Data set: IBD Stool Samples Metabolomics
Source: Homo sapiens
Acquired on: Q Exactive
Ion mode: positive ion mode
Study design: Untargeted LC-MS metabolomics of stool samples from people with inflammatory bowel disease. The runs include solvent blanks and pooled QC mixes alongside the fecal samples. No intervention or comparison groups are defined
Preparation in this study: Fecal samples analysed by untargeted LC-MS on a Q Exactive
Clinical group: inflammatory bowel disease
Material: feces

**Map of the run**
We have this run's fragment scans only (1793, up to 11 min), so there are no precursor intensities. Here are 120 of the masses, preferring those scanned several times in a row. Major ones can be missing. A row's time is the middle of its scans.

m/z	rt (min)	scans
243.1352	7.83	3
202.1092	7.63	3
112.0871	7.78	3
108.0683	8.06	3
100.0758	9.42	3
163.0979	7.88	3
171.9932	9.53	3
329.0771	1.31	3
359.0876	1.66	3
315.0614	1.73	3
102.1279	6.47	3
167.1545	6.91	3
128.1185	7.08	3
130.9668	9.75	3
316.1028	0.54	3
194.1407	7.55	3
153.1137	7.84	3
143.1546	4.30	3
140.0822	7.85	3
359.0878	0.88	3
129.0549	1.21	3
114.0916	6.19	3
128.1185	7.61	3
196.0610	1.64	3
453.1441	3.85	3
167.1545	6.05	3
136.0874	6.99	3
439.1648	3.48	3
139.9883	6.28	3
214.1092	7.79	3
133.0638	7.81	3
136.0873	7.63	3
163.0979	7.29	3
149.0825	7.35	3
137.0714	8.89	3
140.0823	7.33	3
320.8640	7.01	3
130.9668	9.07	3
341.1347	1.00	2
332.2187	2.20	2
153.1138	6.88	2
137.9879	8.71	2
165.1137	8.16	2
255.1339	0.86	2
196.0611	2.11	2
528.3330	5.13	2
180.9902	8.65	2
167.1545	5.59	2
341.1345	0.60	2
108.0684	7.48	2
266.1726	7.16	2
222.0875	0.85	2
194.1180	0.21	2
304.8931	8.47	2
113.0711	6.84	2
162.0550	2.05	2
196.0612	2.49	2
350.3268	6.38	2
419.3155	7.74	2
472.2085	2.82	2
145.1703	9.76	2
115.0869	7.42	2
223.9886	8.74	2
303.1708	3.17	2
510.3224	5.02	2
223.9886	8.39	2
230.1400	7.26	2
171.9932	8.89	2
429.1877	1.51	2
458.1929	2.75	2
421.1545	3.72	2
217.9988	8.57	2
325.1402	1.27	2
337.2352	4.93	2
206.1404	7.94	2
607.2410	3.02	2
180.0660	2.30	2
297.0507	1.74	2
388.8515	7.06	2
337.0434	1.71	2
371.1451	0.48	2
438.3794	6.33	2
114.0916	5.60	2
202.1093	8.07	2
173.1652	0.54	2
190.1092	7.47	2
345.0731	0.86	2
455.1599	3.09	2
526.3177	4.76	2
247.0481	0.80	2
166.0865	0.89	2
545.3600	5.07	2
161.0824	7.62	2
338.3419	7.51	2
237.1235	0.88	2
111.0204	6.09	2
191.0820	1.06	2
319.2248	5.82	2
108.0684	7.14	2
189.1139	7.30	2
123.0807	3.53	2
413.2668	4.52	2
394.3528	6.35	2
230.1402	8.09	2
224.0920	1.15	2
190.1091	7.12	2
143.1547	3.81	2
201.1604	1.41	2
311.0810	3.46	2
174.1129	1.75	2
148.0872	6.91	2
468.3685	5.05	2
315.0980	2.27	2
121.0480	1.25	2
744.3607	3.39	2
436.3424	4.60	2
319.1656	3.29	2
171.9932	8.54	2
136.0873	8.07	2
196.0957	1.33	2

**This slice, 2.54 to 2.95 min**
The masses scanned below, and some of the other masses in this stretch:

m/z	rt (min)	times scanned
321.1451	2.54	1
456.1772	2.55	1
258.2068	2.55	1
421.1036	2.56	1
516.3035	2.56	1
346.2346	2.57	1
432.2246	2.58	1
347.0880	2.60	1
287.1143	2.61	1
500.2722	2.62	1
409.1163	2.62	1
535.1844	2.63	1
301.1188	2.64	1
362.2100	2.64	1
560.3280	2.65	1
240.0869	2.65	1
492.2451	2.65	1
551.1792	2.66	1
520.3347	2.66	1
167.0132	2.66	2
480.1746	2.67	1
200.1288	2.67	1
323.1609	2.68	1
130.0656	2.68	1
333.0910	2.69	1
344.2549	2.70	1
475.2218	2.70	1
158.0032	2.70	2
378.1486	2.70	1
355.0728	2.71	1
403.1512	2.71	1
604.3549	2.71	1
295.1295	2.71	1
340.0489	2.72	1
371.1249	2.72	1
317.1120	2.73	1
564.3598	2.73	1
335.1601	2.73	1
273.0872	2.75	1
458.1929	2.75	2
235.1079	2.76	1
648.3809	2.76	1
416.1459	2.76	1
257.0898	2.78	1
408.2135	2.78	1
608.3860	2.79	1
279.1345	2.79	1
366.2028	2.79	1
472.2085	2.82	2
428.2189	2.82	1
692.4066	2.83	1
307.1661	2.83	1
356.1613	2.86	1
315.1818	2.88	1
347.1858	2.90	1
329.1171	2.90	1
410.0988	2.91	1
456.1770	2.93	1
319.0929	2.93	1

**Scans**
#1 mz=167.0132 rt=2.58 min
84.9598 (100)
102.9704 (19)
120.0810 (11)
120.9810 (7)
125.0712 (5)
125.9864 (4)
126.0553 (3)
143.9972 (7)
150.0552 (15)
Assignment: Reads as calcium adduct ion (CaC5H7N2O2+). Confidence 0.86.

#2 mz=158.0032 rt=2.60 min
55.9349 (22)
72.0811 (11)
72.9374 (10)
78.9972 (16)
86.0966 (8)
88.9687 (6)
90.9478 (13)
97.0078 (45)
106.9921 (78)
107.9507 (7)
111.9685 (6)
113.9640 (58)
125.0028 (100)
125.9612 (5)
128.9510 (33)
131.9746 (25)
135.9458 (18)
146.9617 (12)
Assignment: Formula: undetermined. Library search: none.

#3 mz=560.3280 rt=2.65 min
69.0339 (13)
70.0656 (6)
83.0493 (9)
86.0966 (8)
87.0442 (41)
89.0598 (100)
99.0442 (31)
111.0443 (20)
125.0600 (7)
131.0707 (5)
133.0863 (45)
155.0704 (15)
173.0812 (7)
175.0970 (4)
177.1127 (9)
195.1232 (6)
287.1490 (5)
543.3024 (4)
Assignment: C24H50NO13+; most likely C24H46O13 as [M+NH4]+. No structure assigned. Confidence 0.98.
Fragment ions:
  69.0339 = C4H5O+
  83.0493 = C5H7O+
  87.0442 = C4H7O2+
  89.0598 = C4H9O2+
  99.0442 = C5H7O2+
  111.0443 = C6H7O2+
  125.0600 = C7H9O2+
  131.0707 = C6H11O3+
  133.0863 = C6H13O3+
  155.0704 = C8H11O3+
  173.0812 = C8H13O4+
  175.0970 = C8H15O4+
  177.1127 = C8H17O4+
  195.1232 = C8H19O5+
  287.1490 = C14H23O6+
  543.3024 = C24H47O13+ loss of NH3

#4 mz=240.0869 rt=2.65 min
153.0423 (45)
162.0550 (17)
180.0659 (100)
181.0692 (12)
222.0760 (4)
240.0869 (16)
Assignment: C11H14NO5+; most likely C11H13NO5 as [M+H]+. No structure assigned. Confidence 1.00.
Chance of each structure for C11H13NO5 [M+H]+:
  COC(=O)C(C)Nc1cc(C(=O)O)ccc1O (in silico) (0.20)
  none of these (0.80)
Fragment ions:
  153.0423 = C7H7NO3+•
  162.0550 = C9H8NO2+ loss of C2H6O3
  180.0659 = C9H10NO3+ loss of C2H4O2
  222.0760 = C11H12NO4+ loss of H2O
  240.0869 = C11H14NO5+ precursor

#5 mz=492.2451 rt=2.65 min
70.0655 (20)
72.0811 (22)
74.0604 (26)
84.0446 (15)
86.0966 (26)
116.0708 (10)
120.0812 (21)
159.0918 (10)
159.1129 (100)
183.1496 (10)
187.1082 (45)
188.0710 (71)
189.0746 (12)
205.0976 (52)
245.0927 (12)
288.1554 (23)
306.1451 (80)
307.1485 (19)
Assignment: C23H34N5O7+; most likely C23H33N5O7 as [M+H]+. No structure assigned. Confidence 0.99.
Chance of each structure for C23H33N5O7 [M+H]+:
  CC(C)C(NC(=O)C(N)CO)C(=O)NC(C(=O)NC(Cc1c[nH]c2ccccc12)C(=O)O)C(C)O (in silico) (0.21)
  none of these (0.79)
Fragment ions:
  70.0655 = C4H8N+
  72.0811 = C4H10N+
  74.0604 = C3H8NO+
  84.0446 = C4H6NO+
  86.0966 = C5H12N+
  116.0708 = C5H10NO2+
  120.0812 = C8H10N+
  159.0918 = C10H11N2+
  159.1129 = C7H15N2O2+
  183.1496 = C10H19N2O+
  187.1082 = C8H15N2O3+
  188.0710 = C11H10NO2+
  205.0976 = C11H13N2O2+
  245.0927 = C13H13N2O3+
  288.1554 = C12H22N3O5+
  306.1451 = C15H20N3O4+ loss of C8H14N2O3

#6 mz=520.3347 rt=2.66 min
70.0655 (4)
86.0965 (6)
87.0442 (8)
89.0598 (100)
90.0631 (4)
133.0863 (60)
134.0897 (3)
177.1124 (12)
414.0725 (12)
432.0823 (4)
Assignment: Composition C22H50NO12+; not identified further. Confidence 0.98.
Fragment ions:
  87.0442 = C4H7O2+
  89.0598 = C4H9O2+
  133.0863 = C6H13O3+
  177.1124 = C8H17O4+

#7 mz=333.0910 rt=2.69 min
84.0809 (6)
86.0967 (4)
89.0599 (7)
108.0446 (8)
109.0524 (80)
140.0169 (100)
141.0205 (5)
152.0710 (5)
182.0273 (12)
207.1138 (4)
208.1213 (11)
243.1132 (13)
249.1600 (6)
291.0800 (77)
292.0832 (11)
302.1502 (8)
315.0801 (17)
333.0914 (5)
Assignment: Composition C16H17N2O4S+; not identified further. Confidence 1.00.
Fragment ions:
  84.0809 = C5H10N+
  108.0446 = C6H6NO+
  109.0524 = C6H7NO+•
  140.0169 = C6H6NOS+ loss of C10H11NO3
  152.0710 = C8H10NO2+ loss of C8H7NO2S
  182.0273 = C8H8NO2S+ loss of C8H9NO2
  243.1132 = C14H15N2O2+ loss of C2H2O2S
  291.0800 = C14H15N2O3S+ loss of C2H2O
  315.0801 = C16H15N2O3S+ loss of H2O
  333.0914 = C16H17N2O4S+ precursor

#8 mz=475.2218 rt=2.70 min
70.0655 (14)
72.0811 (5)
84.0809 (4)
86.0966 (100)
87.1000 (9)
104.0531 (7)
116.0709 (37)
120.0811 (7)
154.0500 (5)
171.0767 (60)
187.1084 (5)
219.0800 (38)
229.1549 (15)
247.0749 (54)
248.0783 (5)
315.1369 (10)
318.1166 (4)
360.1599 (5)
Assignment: C20H35N4O7S+; most likely C20H34N4O7S as [M+H]+. No structure assigned. Confidence 0.94.
Chance of each structure for C20H34N4O7S [M+H]+:
  CCC(C)C(NC(=O)C(CCSC)NC(=O)C(N)CC(=O)O)C(=O)N1CCCC1C(=O)O (in silico) (0.07)
  CSCCC(NC(=O)C(N)CC(=O)O)C(=O)NC(CC(C)C)C(=O)N1CCCC1C(=O)O (in silico) (0.05)
  none of these (0.88)
Fragment ions:
  70.0655 = C4H8N+
  72.0811 = C4H10N+
  84.0809 = C5H10N+
  86.0966 = C5H12N+
  104.0531 = C4H10NS+
  116.0709 = C5H10NO2+
  120.0811 = C8H10N+
  154.0500 = C7H8NO3+
  171.0767 = C7H11N2O3+
  187.1084 = C8H15N2O3+
  229.1549 = C11H21N2O3+
  315.1369 = C14H23N2O4S+ loss of C6H12N2O3
  318.1166 = C17H20NO3S+
  360.1599 = C15H26N3O5S+ loss of C5H9NO2

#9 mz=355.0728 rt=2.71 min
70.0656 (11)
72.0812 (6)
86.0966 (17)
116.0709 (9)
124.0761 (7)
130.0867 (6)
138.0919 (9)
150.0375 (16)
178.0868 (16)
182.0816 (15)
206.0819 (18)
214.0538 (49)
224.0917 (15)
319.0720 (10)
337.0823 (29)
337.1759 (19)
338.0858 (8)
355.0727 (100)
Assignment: C16H16N2NaO4S+; most likely C16H16N2O4S as [M+Na]+. No structure assigned. Confidence 0.93. Class: Thioethers. Another ion of the same compound would help confirm this.
Fragment ions:
  70.0656 = C4H8N+
  72.0812 = C4H10N+
  116.0709 = C5H10NO2+
  124.0761 = C7H10NO+
  130.0867 = C6H12NO2+
  138.0919 = C8H12NO+
  150.0375 = C8H8NS+
  178.0868 = C10H12NO2+ loss of C6H4NNaO2S
  182.0816 = C9H12NO3+ loss of C7H4NNaOS
  206.0819 = C11H12NO3+ loss of C5H4NNaOS
  214.0538 = C9H12NO3S+ loss of C7H4NNaO
  224.0917 = C11H14NO4+ loss of C5H2NNaS
  355.0727 = C16H16N2NaO4S+ precursor

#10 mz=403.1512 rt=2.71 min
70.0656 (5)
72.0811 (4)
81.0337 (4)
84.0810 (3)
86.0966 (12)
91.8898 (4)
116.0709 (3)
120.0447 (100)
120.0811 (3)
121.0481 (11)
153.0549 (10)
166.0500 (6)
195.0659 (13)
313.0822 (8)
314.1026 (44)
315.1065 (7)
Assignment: By mass alone: 153.0549 C8H9O3+, 86.0966 C5H12N+. Formula: undetermined. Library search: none.

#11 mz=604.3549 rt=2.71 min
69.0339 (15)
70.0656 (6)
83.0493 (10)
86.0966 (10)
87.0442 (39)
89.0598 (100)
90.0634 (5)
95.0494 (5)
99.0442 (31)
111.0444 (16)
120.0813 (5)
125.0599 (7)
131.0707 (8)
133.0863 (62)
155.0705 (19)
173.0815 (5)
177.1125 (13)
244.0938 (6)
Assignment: C26H54NO14+; most likely C26H50O14 as [M+NH4]+. No structure assigned. Confidence 0.94.
Fragment ions:
  69.0339 = C4H5O+
  83.0493 = C5H7O+
  87.0442 = C4H7O2+
  89.0598 = C4H9O2+
  95.0494 = C6H7O+
  99.0442 = C5H7O2+
  111.0444 = C6H7O2+
  125.0599 = C7H9O2+
  131.0707 = C6H11O3+
  133.0863 = C6H13O3+
  155.0705 = C8H11O3+
  173.0815 = C8H13O4+
  177.1125 = C8H17O4+

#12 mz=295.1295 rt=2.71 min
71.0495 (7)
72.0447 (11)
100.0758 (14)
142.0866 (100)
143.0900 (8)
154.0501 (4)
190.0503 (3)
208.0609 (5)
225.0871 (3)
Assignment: C14H19N2O5+; most likely C14H18N2O5 as [M+H]+. No structure assigned. Confidence 0.71.
Fragment ions:
  71.0495 = C4H7O+
  72.0447 = C3H6NO+
  100.0758 = C5H10NO+ loss of C9H9NO4
  142.0866 = C7H12NO2+ loss of C7H7NO3
  208.0609 = C10H10NO4+ loss of C4H9NO

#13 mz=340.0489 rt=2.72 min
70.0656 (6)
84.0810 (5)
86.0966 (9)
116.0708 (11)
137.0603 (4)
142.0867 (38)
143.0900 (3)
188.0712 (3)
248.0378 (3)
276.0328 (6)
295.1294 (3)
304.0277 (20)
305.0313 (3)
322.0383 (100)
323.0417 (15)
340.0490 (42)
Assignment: Ion formula probably C14H14NO7S+. Confidence 0.57.
Fragment ions:
  70.0656 = C4H8N+
  276.0328 = C13H10NO4S+ loss of CH2O2 + H2O
  304.0277 = C14H10NO5S+ loss of 2 H2O
  322.0383 = C14H12NO6S+ loss of H2O
  340.0490 = C14H14NO7S+ precursor

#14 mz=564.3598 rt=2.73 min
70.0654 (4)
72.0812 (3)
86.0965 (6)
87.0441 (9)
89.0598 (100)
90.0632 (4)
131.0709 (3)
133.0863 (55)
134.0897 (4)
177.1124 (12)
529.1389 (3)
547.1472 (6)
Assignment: Composition C24H54NO13+; not identified further. Confidence 1.00.
Fragment ions:
  87.0441 = C4H7O2+
  89.0598 = C4H9O2+
  133.0863 = C6H13O3+
  177.1124 = C8H17O4+

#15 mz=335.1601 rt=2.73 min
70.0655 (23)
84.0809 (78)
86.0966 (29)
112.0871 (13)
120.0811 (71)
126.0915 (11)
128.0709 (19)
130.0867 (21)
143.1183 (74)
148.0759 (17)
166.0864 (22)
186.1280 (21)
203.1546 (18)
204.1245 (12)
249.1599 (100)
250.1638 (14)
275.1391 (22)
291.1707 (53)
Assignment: Ion formula probably C17H23N2O5+. Confidence 0.76.
Fragment ions:
  70.0655 = C4H8N+
  84.0809 = C5H10N+
  86.0966 = C5H12N+
  120.0811 = C8H10N+
  126.0915 = C7H12NO+
  128.0709 = C6H10NO2+
  130.0867 = C6H12NO2+
  143.1183 = C7H15N2O+ loss of C10H8O4
  148.0759 = C9H10NO+ loss of C8H13NO4
  166.0864 = C9H12NO2+ loss of C8H11NO3
  186.1280 = C13H16N+ loss of C4H7NO5
  203.1546 = C13H19N2+ loss of C4H4O5
  249.1599 = C14H21N2O2+ loss of C3H2O3
  275.1391 = C15H19N2O3+ loss of C2H4O2
  291.1707 = C16H23N2O3+ loss of CO2

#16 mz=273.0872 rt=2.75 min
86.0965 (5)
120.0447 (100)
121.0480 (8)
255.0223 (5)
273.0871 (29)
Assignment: Ranked ion formulas (unconfirmed): C14H13N2O4+, score 0.94. If right, neutral C14H12N2O4, [M+H]+. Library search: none.

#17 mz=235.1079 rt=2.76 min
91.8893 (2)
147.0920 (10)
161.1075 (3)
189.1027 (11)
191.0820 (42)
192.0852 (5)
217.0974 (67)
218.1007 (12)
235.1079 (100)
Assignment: Composition C12H15N2O3+; not identified further. Confidence 1.00.
Fragment ions:
  147.0920 = C9H11N2+ loss of C3H4O3
  161.1075 = C10H13N2+ loss of C2H2O3
  189.1027 = C11H13N2O+ loss of CH2O2
  191.0820 = C10H11N2O2+ loss of C2H4O
  217.0974 = C12H13N2O2+ loss of H2O
  235.1079 = C12H15N2O3+ precursor

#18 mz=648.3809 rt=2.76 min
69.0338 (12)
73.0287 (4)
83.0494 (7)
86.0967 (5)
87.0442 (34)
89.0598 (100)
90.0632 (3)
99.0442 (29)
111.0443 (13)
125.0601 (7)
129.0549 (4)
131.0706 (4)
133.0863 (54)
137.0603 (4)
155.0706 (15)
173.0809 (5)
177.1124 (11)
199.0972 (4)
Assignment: C28H58NO15+; most likely C28H54O15 as [M+NH4]+. No structure assigned. Confidence 0.95.
Chance of each structure for C28H54O15 [M+NH4]+:
  OCCOCCOCCOCCOCCOCCOC1COC2C(OCCOCCOCCOCCOCCO)COC12 (in silico) (0.14)
  none of these (0.86)
Fragment ions:
  69.0338 = C4H5O+
  73.0287 = C3H5O2+
  83.0494 = C5H7O+
  87.0442 = C4H7O2+
  89.0598 = C4H9O2+
  99.0442 = C5H7O2+
  111.0443 = C6H7O2+
  125.0601 = C7H9O2+
  129.0549 = C6H9O3+
  133.0863 = C6H13O3+
  155.0706 = C8H11O3+
  173.0809 = C8H13O4+
  177.1124 = C8H17O4+

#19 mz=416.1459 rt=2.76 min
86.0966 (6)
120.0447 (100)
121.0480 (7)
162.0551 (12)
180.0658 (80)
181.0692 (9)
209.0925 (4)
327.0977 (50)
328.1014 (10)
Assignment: Ranked ion formulas (unconfirmed): C20H22N3O7+, score 0.88. If right, neutral C20H21N3O7, [M+H]+. Under C20H22N3O7+: assigned ions: 327.0977 C17H15N2O5+, 209.0925 C10H13N2O3+, 180.0658 C9H10NO3+, 162.0551 C9H8NO2+, 120.0447 C7H6NO+, 86.0966 C5H12N+. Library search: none.

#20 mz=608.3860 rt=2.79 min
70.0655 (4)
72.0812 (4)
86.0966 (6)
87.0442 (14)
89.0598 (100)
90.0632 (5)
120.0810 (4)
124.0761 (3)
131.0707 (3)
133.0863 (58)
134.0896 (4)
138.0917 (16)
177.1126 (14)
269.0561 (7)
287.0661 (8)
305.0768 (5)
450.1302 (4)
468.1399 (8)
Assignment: Best structure, with high confidence: HO-PEG13-OH, OCCOCCOCCOCCOCCOCCOCCOCCOCCOCCOCCOCCOCCO (C26H54O14, [M+NH4]+). Confidence 0.94.
Chance of each structure for C26H54O14 [M+NH4]+:
  HO-PEG13-OH, OCCOCCOCCOCCOCCOCCOCCOCCOCCOCCOCCOCCOCCO (0.94)
  none of these (0.06)
Fragment ions:
  87.0442 = C4H7O2+
  89.0598 = C4H9O2+
  133.0863 = C6H13O3+
  177.1126 = C8H17O4+

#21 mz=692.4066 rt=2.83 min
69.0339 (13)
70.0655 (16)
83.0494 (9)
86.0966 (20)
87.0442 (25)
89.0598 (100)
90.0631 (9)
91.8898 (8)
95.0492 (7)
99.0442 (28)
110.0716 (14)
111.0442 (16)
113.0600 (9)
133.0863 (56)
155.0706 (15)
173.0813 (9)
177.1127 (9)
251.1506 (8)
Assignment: C30H62NO16+; most likely C30H58O16 as [M+NH4]+. No structure assigned. Confidence 0.92.
Chance of each structure for C30H58O16 [M+NH4]+:
  OCCOCCOCCOCCOCCOCCOC1COC2C(OCCOCCOCCOCCOCCOCCO)COC12 (in silico) (0.13)
  O=C(O)CCCCC(=O)OCCOCCOCCOCCOCCOCCOCCOCCOCCOCCOCCOCCO (0.05)
  O=C(CCCCC(=O)OCCOCCOCCOCCOCCOCCO)OCCOCCOCCOCCOCCOCCO (in silico) (0.03)
  none of these (0.79)
Fragment ions:
  69.0339 = C4H5O+
  83.0494 = C5H7O+
  87.0442 = C4H7O2+
  89.0598 = C4H9O2+
  95.0492 = C6H7O+
  99.0442 = C5H7O2+
  111.0442 = C6H7O2+
  113.0600 = C6H9O2+
  133.0863 = C6H13O3+
  155.0706 = C8H11O3+
  173.0813 = C8H13O4+
  177.1127 = C8H17O4+

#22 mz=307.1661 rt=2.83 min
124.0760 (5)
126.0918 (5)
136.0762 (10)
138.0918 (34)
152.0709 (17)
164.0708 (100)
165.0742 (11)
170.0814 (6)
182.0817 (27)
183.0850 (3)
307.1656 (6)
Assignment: Composition C16H23N2O4+; not identified further. Confidence 0.99.
Fragment ions:
  124.0760 = C7H10NO+ loss of C9H13NO3
  126.0918 = C7H12NO+ loss of C9H11NO3
  136.0762 = C8H10NO+ loss of C8H13NO3
  138.0918 = C8H12NO+ loss of C8H11NO3
  152.0709 = C8H10NO2+ loss of C8H13NO2
  164.0708 = C9H10NO2+ loss of C7H13NO2
  170.0814 = C8H12NO3+ loss of C8H11NO
  182.0817 = C9H12NO3+ loss of C7H11NO
  307.1656 = C16H23N2O4+ precursor

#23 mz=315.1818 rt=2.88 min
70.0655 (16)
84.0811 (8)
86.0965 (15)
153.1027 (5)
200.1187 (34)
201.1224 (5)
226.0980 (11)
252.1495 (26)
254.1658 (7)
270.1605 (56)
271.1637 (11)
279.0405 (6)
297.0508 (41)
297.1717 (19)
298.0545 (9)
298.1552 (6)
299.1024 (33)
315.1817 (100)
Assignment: C17H23N4O2+; most likely C17H22N4O2 as [M+H]+. No structure assigned. Confidence 0.73.
Fragment ions:
  70.0655 = C4H8N+
  84.0811 = C5H10N+
  86.0965 = C5H12N+
  153.1027 = C8H13N2O+ loss of C9H10N2O
  200.1187 = C12H14N3+ loss of C5H9NO2
  226.0980 = C13H12N3O+ loss of C4H11NO
  252.1495 = C16H18N3+ loss of CH5NO2
  254.1658 = C16H20N3+ loss of CH3NO2
  270.1605 = C16H20N3O+ loss of CH3NO
  297.1717 = C17H21N4O+ loss of H2O
  298.1552 = C17H20N3O2+ loss of NH3
  315.1817 = C17H23N4O2+ precursor

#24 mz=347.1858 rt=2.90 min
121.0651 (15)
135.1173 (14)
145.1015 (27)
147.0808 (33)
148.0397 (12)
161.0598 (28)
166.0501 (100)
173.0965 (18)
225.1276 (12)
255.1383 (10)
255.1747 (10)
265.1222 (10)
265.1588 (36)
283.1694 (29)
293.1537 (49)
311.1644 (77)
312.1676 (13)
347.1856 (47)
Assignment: Composition C20H27O5+; not identified further. Confidence 0.99.
Fragment ions:
  121.0651 = C8H9O+
  135.1173 = C10H15+
  145.1015 = C11H13+
  147.0808 = C10H11O+
  161.0598 = C10H9O2+ loss of C10H18O3
  173.0965 = C12H13O+ loss of C8H14O4
  225.1276 = C16H17O+ loss of C4H10O4
  255.1383 = C17H19O2+ loss of C3H8O3
  255.1747 = C18H23O+ loss of C2H4O4
  265.1222 = C18H17O2+
  265.1588 = C19H21O+
  283.1694 = C19H23O2+ loss of CH2O2 + H2O
  293.1537 = C20H21O2+ loss of 3 H2O
  311.1644 = C20H23O3+ loss of 2 H2O
  347.1856 = C20H27O5+ precursor

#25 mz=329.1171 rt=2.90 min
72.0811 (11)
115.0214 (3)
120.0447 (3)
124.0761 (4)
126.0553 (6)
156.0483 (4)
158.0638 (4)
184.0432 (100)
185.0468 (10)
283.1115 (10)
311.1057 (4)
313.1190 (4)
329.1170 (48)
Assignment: Ion formula probably C14H21N2O5S+. Confidence 0.62.
Fragment ions:
  72.0811 = C4H10N+
  126.0553 = C6H8NO2+
  184.0432 = C8H10NO2S+ loss of C6H11NO3
  283.1115 = C13H19N2O3S+ loss of CH2O2
  329.1170 = C14H21N2O5S+ precursor

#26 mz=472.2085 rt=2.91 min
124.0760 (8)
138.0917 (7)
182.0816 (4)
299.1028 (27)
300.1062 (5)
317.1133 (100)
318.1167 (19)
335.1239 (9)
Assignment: Ion formula probably C24H30N3O7+. Confidence 0.51.
Fragment ions:
  124.0760 = C7H10NO+
  138.0917 = C8H12NO+
  182.0816 = C9H12NO3+
  299.1028 = C16H15N2O4+ loss of C8H15NO3
  317.1133 = C16H17N2O5+ loss of C8H13NO2
  335.1239 = C16H19N2O6+ loss of C8H11NO

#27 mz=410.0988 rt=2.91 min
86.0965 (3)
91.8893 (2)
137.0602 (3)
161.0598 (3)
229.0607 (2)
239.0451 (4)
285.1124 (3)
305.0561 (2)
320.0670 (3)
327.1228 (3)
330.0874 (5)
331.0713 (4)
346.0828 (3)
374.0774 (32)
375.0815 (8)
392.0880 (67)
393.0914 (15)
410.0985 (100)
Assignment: C20H16N3O7+; most likely C20H15N3O7 as [M+H]+. No structure assigned. Confidence 0.94.
Fragment ions:
  137.0602 = C8H9O2+
  161.0598 = C10H9O2+
  239.0451 = C13H7N2O3+ loss of C7H9NO4
  320.0670 = C17H10N3O4+ loss of C3H6O3
  330.0874 = C19H12N3O3+ loss of CH4O4
  331.0713 = C19H11N2O4+ loss of CH5NO3
  346.0828 = C19H12N3O4+ loss of CH2O2 + H2O
  374.0774 = C20H12N3O5+ loss of 2 H2O
  392.0880 = C20H14N3O6+ loss of H2O
  410.0985 = C20H16N3O7+ precursor

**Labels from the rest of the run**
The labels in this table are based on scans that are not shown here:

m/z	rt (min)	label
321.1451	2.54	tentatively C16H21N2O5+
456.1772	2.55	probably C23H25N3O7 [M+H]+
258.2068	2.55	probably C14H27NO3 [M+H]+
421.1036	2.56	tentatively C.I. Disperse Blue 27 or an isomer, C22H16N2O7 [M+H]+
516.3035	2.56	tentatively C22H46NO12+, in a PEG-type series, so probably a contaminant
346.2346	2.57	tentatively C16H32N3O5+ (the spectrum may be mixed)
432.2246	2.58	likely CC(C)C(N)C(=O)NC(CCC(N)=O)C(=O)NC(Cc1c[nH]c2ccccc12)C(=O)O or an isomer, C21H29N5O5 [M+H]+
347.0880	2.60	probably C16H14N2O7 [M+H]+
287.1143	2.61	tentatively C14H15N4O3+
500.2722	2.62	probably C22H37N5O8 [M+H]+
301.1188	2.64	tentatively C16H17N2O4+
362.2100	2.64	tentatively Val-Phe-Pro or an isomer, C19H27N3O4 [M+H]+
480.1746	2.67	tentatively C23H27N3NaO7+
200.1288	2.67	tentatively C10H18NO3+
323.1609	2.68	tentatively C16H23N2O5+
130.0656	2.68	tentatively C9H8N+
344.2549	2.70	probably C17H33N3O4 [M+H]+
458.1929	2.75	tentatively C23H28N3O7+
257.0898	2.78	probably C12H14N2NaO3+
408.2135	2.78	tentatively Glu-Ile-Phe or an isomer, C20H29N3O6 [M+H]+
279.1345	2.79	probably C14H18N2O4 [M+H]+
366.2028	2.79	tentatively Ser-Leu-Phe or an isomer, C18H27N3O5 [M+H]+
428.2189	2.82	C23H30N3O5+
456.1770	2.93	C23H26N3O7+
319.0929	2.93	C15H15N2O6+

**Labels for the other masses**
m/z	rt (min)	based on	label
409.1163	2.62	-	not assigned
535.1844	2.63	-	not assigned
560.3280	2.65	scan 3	probably C24H46O13 [M+NH4]+, in a PEG-type series, so probably a contaminant
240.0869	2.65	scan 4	probably C11H13NO5 [M+H]+
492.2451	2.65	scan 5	probably C23H33N5O7 [M+H]+
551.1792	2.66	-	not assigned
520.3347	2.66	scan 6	C22H50NO12+
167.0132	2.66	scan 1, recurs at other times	probably a calcium adduct ion (perhaps background, or a peak's tail)
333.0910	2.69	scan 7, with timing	probably [M+H]+ of the molecule that gives 355.0728 (C16H16N2O4S)
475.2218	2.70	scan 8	probably C20H34N4O7S [M+H]+
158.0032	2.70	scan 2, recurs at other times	not assigned (perhaps background, or a peak's tail)
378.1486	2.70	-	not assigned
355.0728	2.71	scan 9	probably C16H16N2O4S [M+Na]+
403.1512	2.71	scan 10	not assigned
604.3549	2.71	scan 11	probably C26H50O14 [M+NH4]+, in a PEG-type series, so probably a contaminant
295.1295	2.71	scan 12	probably C14H18N2O5 [M+H]+
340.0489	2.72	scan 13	tentatively C14H14NO7S+
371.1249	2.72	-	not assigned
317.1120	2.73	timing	probably [M+Na]+ of the molecule that gives 295.1295 (C14H18N2O5)
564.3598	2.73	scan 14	C24H54NO13+
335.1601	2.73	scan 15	tentatively C17H23N2O5+
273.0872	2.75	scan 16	not assigned
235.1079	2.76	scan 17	C12H15N2O3+
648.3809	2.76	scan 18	probably C28H54O15 [M+NH4]+, in a PEG-type series, so probably a contaminant
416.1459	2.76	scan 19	not assigned
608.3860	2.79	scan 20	HO-PEG13-OH, C26H54O14 [M+NH4]+, usually a lab contaminant
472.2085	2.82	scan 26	tentatively C24H30N3O7+
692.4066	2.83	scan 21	probably C30H58O16 [M+NH4]+, in a PEG-type series, so probably a contaminant
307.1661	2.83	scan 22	C16H23N2O4+
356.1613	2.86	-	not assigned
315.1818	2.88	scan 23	probably C17H22N4O2 [M+H]+
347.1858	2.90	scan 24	C20H27O5+
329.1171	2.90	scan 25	tentatively C14H21N2O5S+
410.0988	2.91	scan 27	probably C20H15N3O7 [M+H]+

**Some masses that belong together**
- At 2.71 min, 2 masses probably come from one molecule, C16H16N2O4S: 355.0728 [M+Na]+ and 333.0910 [M+H]+.
- At 2.71 min, 2 masses probably come from one molecule, C14H18N2O5: 295.1295 [M+H]+ and 317.1120 [M+Na]+.